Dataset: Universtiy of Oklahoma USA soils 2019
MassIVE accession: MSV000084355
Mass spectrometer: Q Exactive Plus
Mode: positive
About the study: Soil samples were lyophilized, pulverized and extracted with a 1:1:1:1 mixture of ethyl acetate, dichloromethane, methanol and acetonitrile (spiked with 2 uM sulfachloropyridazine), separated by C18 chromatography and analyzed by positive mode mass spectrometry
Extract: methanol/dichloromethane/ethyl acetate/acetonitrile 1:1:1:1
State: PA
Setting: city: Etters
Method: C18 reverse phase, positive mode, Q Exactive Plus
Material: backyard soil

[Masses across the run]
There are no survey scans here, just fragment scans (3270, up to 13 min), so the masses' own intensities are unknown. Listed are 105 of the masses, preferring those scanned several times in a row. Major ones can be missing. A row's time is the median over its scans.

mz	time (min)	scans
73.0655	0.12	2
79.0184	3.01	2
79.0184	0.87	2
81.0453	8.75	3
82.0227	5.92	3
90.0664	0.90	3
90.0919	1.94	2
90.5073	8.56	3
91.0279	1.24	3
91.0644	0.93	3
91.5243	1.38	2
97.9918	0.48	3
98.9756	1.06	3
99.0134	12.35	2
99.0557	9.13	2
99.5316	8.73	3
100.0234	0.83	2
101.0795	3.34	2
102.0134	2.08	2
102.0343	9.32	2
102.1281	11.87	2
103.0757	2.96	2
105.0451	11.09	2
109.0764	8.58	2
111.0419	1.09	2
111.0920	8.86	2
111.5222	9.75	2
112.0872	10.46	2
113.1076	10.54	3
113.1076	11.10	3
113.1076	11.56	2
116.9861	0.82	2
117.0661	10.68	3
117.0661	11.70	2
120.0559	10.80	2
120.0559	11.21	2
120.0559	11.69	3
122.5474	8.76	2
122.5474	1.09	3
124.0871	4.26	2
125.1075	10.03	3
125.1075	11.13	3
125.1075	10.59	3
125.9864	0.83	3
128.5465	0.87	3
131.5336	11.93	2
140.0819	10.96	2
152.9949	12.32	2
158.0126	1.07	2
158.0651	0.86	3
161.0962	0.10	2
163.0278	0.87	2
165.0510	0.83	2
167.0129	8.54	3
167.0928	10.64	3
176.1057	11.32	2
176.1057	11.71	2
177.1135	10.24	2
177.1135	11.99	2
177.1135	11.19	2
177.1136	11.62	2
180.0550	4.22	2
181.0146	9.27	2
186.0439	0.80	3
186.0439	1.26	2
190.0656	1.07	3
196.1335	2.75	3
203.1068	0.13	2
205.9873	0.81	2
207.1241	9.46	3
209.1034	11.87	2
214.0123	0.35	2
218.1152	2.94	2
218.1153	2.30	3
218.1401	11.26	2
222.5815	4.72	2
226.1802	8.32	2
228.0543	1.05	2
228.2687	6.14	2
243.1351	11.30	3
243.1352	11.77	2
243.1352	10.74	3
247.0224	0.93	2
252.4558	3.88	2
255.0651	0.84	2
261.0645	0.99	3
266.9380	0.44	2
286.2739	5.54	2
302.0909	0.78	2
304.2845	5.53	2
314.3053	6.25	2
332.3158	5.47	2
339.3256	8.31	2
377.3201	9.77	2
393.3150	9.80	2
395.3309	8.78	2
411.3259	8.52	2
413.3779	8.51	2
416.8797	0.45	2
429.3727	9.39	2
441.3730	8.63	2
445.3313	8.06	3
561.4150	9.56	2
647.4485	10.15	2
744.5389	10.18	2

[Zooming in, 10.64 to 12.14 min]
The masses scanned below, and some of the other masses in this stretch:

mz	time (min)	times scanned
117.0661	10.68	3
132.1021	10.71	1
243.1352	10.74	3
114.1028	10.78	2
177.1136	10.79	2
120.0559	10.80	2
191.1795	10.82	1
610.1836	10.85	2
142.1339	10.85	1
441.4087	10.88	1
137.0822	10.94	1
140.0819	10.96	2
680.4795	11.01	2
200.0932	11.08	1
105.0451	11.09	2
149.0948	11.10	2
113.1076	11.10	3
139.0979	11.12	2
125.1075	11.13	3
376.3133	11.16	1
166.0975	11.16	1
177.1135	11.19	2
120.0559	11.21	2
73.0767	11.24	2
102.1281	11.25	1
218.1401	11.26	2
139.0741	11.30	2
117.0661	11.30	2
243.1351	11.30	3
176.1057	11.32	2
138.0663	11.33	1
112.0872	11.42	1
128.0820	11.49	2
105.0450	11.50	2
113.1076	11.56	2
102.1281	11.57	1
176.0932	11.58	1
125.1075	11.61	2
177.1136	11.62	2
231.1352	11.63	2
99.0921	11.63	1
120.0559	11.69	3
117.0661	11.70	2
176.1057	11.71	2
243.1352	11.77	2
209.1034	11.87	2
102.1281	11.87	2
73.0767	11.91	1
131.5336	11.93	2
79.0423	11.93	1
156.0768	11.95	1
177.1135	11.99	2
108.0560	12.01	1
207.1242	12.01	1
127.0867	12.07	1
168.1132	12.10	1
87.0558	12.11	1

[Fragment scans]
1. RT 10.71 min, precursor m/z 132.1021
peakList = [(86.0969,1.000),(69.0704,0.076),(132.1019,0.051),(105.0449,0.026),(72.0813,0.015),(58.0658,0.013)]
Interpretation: Ion C6H14NO2+, likely [M+H]+ of C6H13NO2; structure open. Confidence 0.87. Likely class: Carboxylic acids and derivatives.
Candidates for C6H13NO2 [M+H]+, with the chance of each:
- Leucine, CC(C)CC(N)C(=O)O 0.27
- Norleucine, CCCCC(N)C(=O)O 0.05
- something else 0.68
Peak assignments:
- 69.0704 C5H9+ loss of CH5NO2
- 86.0969 C5H12N+ loss of CH2O2
- 132.1019 C6H14NO2+ precursor

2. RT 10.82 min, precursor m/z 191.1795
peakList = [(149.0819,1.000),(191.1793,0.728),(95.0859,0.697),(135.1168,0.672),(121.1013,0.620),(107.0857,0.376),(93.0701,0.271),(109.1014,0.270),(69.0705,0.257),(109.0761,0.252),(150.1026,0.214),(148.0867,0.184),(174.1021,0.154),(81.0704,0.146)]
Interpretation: The ion is C14H23+. Confidence 0.92.
Peak assignments:
- 69.0705 C5H9+
- 81.0704 C6H9+
- 93.0701 C7H9+ loss of C7H14
- 95.0859 C7H11+ loss of C7H12
- 107.0857 C8H11+ loss of C6H12
- 109.1014 C8H13+ loss of C6H10
- 121.1013 C9H13+ loss of C5H10
- 135.1168 C10H15+ loss of C4H8
- 191.1793 C14H23+ precursor

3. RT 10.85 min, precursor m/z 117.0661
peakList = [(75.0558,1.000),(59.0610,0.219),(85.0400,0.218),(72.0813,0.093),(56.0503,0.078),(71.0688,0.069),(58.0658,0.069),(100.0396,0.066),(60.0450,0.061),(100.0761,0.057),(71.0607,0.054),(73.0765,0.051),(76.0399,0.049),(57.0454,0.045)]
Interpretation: Ion C4H9N2O2+, likely [M+H]+ of C4H8N2O2; structure open. Confidence 0.91.
Candidates for C4H8N2O2 [M+H]+, with the chance of each:
- CC(=O)NNC(C)=O 0.13
- N-Acetylglycinamide, CC(=O)NCC(N)=O 0.04
- something else 0.83
Peak assignments:
- 56.0503 C3H6N+ loss of CH3NO2
- 57.0454 C2H5N2+ loss of C2H4O2
- 58.0658 C3H8N+ loss of CHNO2
- 59.0610 C2H7N2+ loss of C2H2O2
- 60.0450 C2H6NO+ loss of C2H3NO
- 71.0607 C3H7N2+ loss of CH2O2
- 73.0765 C3H9N2+ loss of CO2
- 75.0558 C2H7N2O+ loss of C2H2O
- 76.0399 C2H6NO2+ loss of C2H3N
- 85.0400 C3H5N2O+ loss of CH4O
- 100.0396 C4H6NO2+ loss of NH3

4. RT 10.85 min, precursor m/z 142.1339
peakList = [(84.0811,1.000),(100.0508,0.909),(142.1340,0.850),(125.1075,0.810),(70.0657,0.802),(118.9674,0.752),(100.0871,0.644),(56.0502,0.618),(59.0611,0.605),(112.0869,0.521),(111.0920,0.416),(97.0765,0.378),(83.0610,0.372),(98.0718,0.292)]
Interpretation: The ion is C7H16N3+. Confidence 0.99.
Peak assignments:
- 56.0502 C3H6N+ loss of C4H10N2
- 59.0611 C2H7N2+ loss of C5H9N
- 70.0657 C4H8N+ loss of C3H8N2
- 83.0610 C4H7N2+ loss of C3H9N
- 84.0811 C5H10N+ loss of C2H6N2
- 97.0765 C5H9N2+ loss of C2H7N
- 98.0718 C4H8N3+ loss of C3H8
- 100.0871 C4H10N3+ loss of C3H6
- 111.0920 C6H11N2+ loss of CH5N
- 112.0869 C5H10N3+ loss of C2H6
- 125.1075 C7H13N2+ loss of NH3
- 142.1340 C7H16N3+ precursor

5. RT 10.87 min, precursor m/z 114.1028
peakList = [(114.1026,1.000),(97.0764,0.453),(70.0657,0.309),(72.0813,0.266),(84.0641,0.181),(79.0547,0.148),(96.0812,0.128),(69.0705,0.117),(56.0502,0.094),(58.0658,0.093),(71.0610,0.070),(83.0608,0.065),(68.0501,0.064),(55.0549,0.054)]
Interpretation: The ion is C5H12N3+. Confidence 0.99.
Peak assignments:
- 55.0549 C4H7+ loss of CH5N3
- 56.0502 C3H6N+ loss of C2H6N2
- 58.0658 C3H8N+ loss of C2H4N2
- 68.0501 C4H6N+ loss of CH6N2
- 70.0657 C4H8N+ loss of CH4N2
- 71.0610 C3H7N2+ loss of C2H5N
- 72.0813 C4H10N+ loss of CH2N2
- 83.0608 C4H7N2+ loss of CH5N
- 97.0764 C5H9N2+ loss of NH3
- 114.1026 C5H12N3+ precursor

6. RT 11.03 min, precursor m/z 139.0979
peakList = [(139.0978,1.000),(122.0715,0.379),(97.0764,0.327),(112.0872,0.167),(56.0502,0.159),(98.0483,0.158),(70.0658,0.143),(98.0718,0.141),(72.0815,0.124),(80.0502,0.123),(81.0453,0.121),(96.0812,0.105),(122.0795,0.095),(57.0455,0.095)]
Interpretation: The ion is C6H11N4+. Confidence 1.00.
Peak assignments:
- 56.0502 C3H6N+ loss of C3H5N3
- 57.0455 C2H5N2+ loss of C4H6N2
- 70.0658 C4H8N+ loss of C2H3N3
- 72.0815 C4H10N+ loss of C2HN3
- 80.0502 C5H6N+ loss of CH5N3
- 81.0453 C4H5N2+ loss of C2H6N2
- 97.0764 C5H9N2+ loss of CH2N2
- 98.0718 C4H8N3+ loss of C2H3N
- 112.0872 C5H10N3+ loss of HCN
- 122.0715 C6H8N3+ loss of NH3
- 139.0978 C6H11N4+ precursor

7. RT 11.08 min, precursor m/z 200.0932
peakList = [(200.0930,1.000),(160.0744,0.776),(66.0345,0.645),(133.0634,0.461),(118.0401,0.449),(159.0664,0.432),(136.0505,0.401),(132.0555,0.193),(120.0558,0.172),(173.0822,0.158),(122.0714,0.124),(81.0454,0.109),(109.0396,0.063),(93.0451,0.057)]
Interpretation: The ion is C10H10N5+. Confidence 1.00.
Peak assignments:
- 66.0345 C4H4N+
- 81.0454 C4H5N2+
- 93.0451 C5H5N2+
- 118.0401 C6H4N3+ loss of C4H6N2
- 120.0558 C6H6N3+ loss of C4H4N2
- 122.0714 C6H8N3+ loss of C4H2N2
- 132.0555 C7H6N3+ loss of C3H4N2
- 133.0634 C7H7N3+•
- 159.0664 C8H7N4+ loss of C2H3N
- 160.0744 C8H8N4+•
- 173.0822 C9H9N4+ loss of HCN
- 200.0930 C10H10N5+ precursor

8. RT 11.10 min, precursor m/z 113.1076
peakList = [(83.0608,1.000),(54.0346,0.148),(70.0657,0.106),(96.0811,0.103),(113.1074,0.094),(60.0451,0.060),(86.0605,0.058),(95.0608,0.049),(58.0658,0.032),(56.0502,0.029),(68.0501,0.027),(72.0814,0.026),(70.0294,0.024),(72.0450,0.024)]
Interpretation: Ion C6H13N2+, likely [M+H]+ of C6H12N2; structure open. Confidence 0.96.
Peak assignments:
- 54.0346 C3H4N+ loss of C3H9N
- 70.0657 C4H8N+ loss of C2H5N
- 83.0608 C4H7N2+ loss of C2H6
- 96.0811 C6H10N+ loss of NH3
- 113.1074 C6H13N2+ precursor

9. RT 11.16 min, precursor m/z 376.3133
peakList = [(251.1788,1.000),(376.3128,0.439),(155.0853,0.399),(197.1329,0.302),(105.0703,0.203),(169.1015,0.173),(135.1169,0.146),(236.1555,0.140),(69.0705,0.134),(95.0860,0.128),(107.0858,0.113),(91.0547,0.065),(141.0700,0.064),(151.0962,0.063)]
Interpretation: Low-mass fragments fit 169.1015 C13H13+, 155.0853 C12H11+, 141.0700 C11H9+, 135.1169 C10H15+, 107.0858 C8H11+, 105.0703 C8H9+, 95.0860 C7H11+, 91.0547 C7H7+, 69.0705 C5H9+. No confident formula. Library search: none.

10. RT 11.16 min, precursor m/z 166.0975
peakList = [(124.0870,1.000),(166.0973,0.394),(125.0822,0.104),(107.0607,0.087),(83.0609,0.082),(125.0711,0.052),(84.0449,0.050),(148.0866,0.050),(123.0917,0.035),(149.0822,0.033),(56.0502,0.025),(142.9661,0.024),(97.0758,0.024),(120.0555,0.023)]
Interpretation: The ion is C8H12N3O+. Confidence 0.99.
Peak assignments:
- 83.0609 C4H7N2+ loss of C4H5NO
- 84.0449 C4H6NO+ loss of C4H6N2
- 107.0607 C6H7N2+ loss of C2H5NO
- 124.0870 C6H10N3+ loss of C2H2O
- 125.0711 C6H9N2O+ loss of C2H3N
- 148.0866 C8H10N3+ loss of H2O
- 166.0973 C8H12N3O+ precursor

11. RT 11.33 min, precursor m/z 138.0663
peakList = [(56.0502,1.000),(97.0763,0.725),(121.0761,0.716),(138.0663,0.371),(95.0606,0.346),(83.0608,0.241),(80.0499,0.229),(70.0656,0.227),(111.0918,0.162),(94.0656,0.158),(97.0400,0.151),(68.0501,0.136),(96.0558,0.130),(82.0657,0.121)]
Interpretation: The ion is C6H8N3O+. Confidence 1.00.
Peak assignments:
- 56.0502 C3H6N+ loss of C3H2N2O
- 68.0501 C4H6N+ loss of C2H2N2O
- 70.0656 C4H8N+ loss of C2N2O
- 80.0499 C5H6N+ loss of CH2N2O
- 82.0657 C5H8N+ loss of CN2O
- 83.0608 C4H7N2+ loss of C2HNO
- 95.0606 C5H7N2+ loss of HNCO
- 96.0558 C4H6N3+ loss of C2H2O
- 97.0400 C4H5N2O+ loss of C2H3N
- 138.0663 C6H8N3O+ precursor

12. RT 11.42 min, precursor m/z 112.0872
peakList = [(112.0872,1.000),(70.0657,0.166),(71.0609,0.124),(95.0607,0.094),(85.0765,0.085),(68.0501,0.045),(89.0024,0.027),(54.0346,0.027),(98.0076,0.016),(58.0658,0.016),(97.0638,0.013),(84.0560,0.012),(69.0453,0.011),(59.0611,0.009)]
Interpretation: The ion is C5H10N3+. Confidence 1.00.
Peak assignments:
- 54.0346 C3H4N+ loss of C2H6N2
- 58.0658 C3H8N+ loss of C2H2N2
- 59.0611 C2H7N2+ loss of C3H3N
- 68.0501 C4H6N+ loss of CH4N2
- 69.0453 C3H5N2+ loss of C2H5N
- 70.0657 C4H8N+ loss of CH2N2
- 71.0609 C3H7N2+ loss of C2H3N
- 84.0560 C3H6N3+ loss of C2H4
- 85.0765 C4H9N2+ loss of HCN
- 95.0607 C5H7N2+ loss of NH3
- 112.0872 C5H10N3+ precursor

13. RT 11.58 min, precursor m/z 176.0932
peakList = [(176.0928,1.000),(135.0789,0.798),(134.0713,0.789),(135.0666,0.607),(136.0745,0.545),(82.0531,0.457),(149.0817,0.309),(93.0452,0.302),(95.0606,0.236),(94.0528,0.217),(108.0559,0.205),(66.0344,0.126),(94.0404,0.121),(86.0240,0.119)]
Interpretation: The ion is C8H10N5+. Confidence 0.99.
Peak assignments:
- 66.0344 C4H4N+
- 93.0452 C5H5N2+ loss of C3H5N3
- 94.0404 C4H4N3+ loss of C4H6N2
- 94.0528 C5H6N2+•
- 95.0606 C5H7N2+ loss of C3H3N3
- 108.0559 C5H6N3+ loss of C3H4N2
- 134.0713 C7H8N3+ loss of CH2N2
- 135.0666 C6H7N4+ loss of C2H3N
- 135.0789 C7H9N3+•
- 136.0745 C6H8N4+•
- 149.0817 C7H9N4+ loss of HCN
- 176.0928 C8H10N5+ precursor

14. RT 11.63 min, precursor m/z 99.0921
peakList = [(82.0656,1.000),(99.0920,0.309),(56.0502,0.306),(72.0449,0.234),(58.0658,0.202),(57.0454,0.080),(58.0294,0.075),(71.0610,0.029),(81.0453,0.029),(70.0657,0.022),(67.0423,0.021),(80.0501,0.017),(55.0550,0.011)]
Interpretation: The ion is C5H11N2+. Confidence 0.99.
Peak assignments:
- 56.0502 C3H6N+ loss of C2H5N
- 57.0454 C2H5N2+ loss of C3H6
- 58.0658 C3H8N+ loss of C2H3N
- 82.0656 C5H8N+ loss of NH3
- 99.0920 C5H11N2+ precursor

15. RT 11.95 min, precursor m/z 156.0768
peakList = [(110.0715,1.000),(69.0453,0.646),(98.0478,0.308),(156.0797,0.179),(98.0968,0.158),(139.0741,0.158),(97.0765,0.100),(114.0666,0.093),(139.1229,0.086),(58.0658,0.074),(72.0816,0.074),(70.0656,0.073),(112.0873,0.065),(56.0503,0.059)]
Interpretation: Ion C6H10N3O2+, likely [M+H]+ of C6H9N3O2; structure open. Confidence 0.86.
Candidates for C6H9N3O2 [M+H]+, with the chance of each:
- histidine, NC(Cc1c[nH]cn1)C(=O)O 0.13
- 3-(1-Pyrazolyl)-alanine, NC(Cn1cccn1)C(=O)O 0.07
- 2-(pyrazol-1-ylamino)propanoic acid, CC(Nn1cccn1)C(=O)O 0.07
- something else 0.73
Peak assignments:
- 56.0503 C3H6N+
- 58.0658 C3H8N+ loss of C3H2N2O2
- 69.0453 C3H5N2+ loss of C3H5NO2
- 70.0656 C4H8N+ loss of C2H2N2O2
- 72.0816 C4H10N+ loss of C2N2O2
- 97.0765 C5H9N2+ loss of CHNO2
- 110.0715 C5H8N3+ loss of CH2O2
- 112.0873 C5H10N3+ loss of CO2
- 114.0666 C4H8N3O+ loss of C2H2O
- 139.0741 C6H9N3O+•

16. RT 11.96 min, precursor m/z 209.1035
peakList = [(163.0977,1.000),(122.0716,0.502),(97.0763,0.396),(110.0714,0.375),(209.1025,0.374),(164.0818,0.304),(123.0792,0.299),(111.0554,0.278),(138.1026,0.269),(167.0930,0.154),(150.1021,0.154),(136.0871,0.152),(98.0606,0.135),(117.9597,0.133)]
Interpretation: The ion is C9H13N4O2+. Confidence 0.99.
Candidates for C9H14N4O3 [M+H-H2O]+, with the chance of each:
- Carnosine, NCCC(=O)NC(Cc1cnc[nH]1)C(=O)O 0.22
- something else 0.78
Peak assignments:
- 97.0763 C5H9N2+
- 98.0606 C5H8NO+
- 110.0714 C5H8N3+ loss of C4H5NO2
- 111.0554 C5H7N2O+ loss of C4H6N2O
- 122.0716 C6H8N3+ loss of C3H5NO2
- 123.0792 C6H9N3+•
- 136.0871 C7H10N3+ loss of C2H3NO2
- 138.1026 C7H12N3+ loss of C2HNO2
- 150.1021 C8H12N3+ loss of CHNO2
- 163.0977 C8H11N4+ loss of CH2O2
- 164.0818 C8H10N3O+ loss of CH3NO
- 167.0930 C7H11N4O+ loss of C2H2O
- 209.1025 C9H13N4O2+ precursor

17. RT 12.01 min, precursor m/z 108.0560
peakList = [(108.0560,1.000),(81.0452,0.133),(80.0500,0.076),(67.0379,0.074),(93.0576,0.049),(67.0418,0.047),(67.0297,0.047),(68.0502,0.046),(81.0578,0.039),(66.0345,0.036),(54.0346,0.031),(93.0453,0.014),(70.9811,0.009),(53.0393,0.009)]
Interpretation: The ion is C5H6N3+. Confidence 0.96.
Peak assignments:
- 53.0393 C4H5+ loss of CHN3
- 54.0346 C3H4N+ loss of C2H2N2
- 66.0345 C4H4N+ loss of CH2N2
- 67.0297 C3H3N2+ loss of C2H3N
- 68.0502 C4H6N+ loss of CN2
- 81.0452 C4H5N2+ loss of HCN
- 108.0560 C5H6N3+ precursor

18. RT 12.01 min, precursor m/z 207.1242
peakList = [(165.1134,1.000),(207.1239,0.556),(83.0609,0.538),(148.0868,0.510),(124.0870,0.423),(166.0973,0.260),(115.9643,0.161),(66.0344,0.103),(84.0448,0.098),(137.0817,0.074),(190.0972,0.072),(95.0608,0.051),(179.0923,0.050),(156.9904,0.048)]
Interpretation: The ion is C10H15N4O+. Confidence 0.95.
Peak assignments:
- 66.0344 C4H4N+
- 83.0609 C4H7N2+
- 84.0448 C4H6NO+
- 95.0608 C5H7N2+
- 124.0870 C6H10N3+ loss of C4H5NO
- 137.0817 C6H9N4+ loss of C4H6O
- 148.0868 C8H10N3+ loss of C2H5NO
- 165.1134 C8H13N4+ loss of C2H2O
- 166.0973 C8H12N3O+ loss of C2H3N
- 179.0923 C8H11N4O+ loss of C2H4
- 190.0972 C10H12N3O+ loss of NH3
- 207.1239 C10H15N4O+ precursor

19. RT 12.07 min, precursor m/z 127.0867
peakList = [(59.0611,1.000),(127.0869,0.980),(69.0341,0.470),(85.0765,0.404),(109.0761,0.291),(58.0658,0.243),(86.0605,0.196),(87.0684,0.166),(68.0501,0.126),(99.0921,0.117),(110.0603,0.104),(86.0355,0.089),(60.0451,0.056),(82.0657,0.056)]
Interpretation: Ion C6H11N2O+, likely [M+H]+ of C6H10N2O; structure open. Confidence 0.90.
Candidates for C6H10N2O [M+H]+, with the chance of each:
- CC=CC(=O)NC(C)=N (in silico) 0.08
- 2,6-dimethyl-4,5-dihydropyrimidin-4-ol, CC1=NC(C)=NC(O)C1 0.06
- 2-methyl-1,4,5,6-tetrahydro-1,3-diazepin-7-one, CC1=NCCCC(=O)N1 0.05
- N-(methyliminomethyl)but-2-enamide, CC=CC(=O)NC=NC 0.05
- something else 0.76
Peak assignments:
- 58.0658 C3H8N+ loss of C3H3NO
- 59.0611 C2H7N2+ loss of C4H4O
- 60.0451 C2H6NO+ loss of C4H5N
- 68.0501 C4H6N+ loss of C2H5NO
- 69.0341 C4H5O+ loss of C2H6N2
- 82.0657 C5H8N+ loss of CH3NO
- 85.0765 C4H9N2+ loss of C2H2O
- 86.0605 C4H8NO+ loss of C2H3N
- 99.0921 C5H11N2+ loss of CO
- 109.0761 C6H9N2+ loss of H2O
- 110.0603 C6H8NO+ loss of NH3
- 127.0869 C6H11N2O+ precursor

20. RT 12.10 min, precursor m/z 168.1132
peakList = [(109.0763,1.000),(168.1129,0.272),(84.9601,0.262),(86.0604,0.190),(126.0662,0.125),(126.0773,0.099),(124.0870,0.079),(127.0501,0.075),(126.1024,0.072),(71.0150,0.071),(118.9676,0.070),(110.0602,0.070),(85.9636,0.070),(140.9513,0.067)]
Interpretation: The ion is C8H14N3O+. Confidence 0.98.
Peak assignments:
- 86.0604 C4H8NO+ loss of C4H6N2
- 109.0763 C6H9N2+ loss of C2H5NO
- 110.0602 C6H8NO+ loss of C2H6N2
- 124.0870 C6H10N3+ loss of C2H4O
- 126.0662 C5H8N3O+ loss of C3H6
- 126.1024 C6H12N3+ loss of C2H2O
- 168.1129 C8H14N3O+ precursor

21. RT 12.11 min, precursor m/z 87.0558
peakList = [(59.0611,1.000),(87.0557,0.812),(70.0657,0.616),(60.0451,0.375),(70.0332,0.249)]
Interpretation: Ion C3H7N2O+, likely [M+H]+ of C3H6N2O; structure open. Confidence 0.94. Likely class: Carboxylic acids and derivatives.
Candidates for C3H6N2O [M+H]+, with the chance of each:
- N-methanimidoyl-N-methylformamide, CN(C=N)C=O 0.36
- 3-aminoazetidin-2-one, NC1CNC1=O 0.07
- N-(methyliminomethyl)formamide, CN=CNC=O 0.05
- something else 0.52
Peak assignments:
- 59.0611 C2H7N2+ loss of CO
- 60.0451 C2H6NO+ loss of HCN
- 87.0557 C3H7N2O+ precursor

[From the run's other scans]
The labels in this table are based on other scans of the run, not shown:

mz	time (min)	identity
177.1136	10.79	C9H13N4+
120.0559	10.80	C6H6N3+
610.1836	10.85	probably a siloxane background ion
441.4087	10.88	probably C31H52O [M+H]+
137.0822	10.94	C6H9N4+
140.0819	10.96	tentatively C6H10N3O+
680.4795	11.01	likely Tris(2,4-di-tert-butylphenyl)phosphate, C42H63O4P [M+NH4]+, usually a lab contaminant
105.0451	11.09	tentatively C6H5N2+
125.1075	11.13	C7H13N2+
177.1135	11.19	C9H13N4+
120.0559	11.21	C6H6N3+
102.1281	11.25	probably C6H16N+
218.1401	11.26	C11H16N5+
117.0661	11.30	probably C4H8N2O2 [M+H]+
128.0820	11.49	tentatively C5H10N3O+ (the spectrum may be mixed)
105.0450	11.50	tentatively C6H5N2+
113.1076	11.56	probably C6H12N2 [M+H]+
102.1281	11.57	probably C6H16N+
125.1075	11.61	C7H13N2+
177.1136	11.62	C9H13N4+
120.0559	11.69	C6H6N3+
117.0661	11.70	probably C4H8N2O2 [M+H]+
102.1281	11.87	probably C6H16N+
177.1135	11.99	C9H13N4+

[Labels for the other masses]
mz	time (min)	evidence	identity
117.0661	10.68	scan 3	probably C4H8N2O2 [M+H]+
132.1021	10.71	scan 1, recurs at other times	probably C6H13NO2 [M+H]+ (perhaps background, or a peak's tail)
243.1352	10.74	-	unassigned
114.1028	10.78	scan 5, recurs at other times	C5H12N3+ (perhaps background, or a peak's tail)
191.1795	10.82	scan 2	C14H23+
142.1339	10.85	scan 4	C7H16N3+
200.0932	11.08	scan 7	C10H10N5+
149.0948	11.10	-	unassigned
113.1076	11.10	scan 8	probably C6H12N2 [M+H]+
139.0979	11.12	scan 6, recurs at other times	C6H11N4+ (perhaps background, or a peak's tail)
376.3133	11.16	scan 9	unassigned
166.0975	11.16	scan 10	C8H12N3O+
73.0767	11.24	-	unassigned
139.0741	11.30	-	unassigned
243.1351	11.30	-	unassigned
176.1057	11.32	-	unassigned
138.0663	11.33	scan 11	C6H8N3O+
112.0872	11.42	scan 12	C5H10N3+
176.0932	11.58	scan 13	C8H10N5+
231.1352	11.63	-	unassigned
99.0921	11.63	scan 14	C5H11N2+
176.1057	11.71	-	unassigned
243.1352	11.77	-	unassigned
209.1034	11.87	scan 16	C9H13N4O2+
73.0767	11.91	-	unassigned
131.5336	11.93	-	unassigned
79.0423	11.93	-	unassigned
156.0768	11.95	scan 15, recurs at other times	probably C6H9N3O2 [M+H]+ (perhaps background, or a peak's tail)
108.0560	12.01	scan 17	C5H6N3+
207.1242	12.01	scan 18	C10H15N4O+
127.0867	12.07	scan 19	probably C6H10N2O [M+H]+
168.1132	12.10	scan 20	C8H14N3O+
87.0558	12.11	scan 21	probably C3H6N2O [M+H]+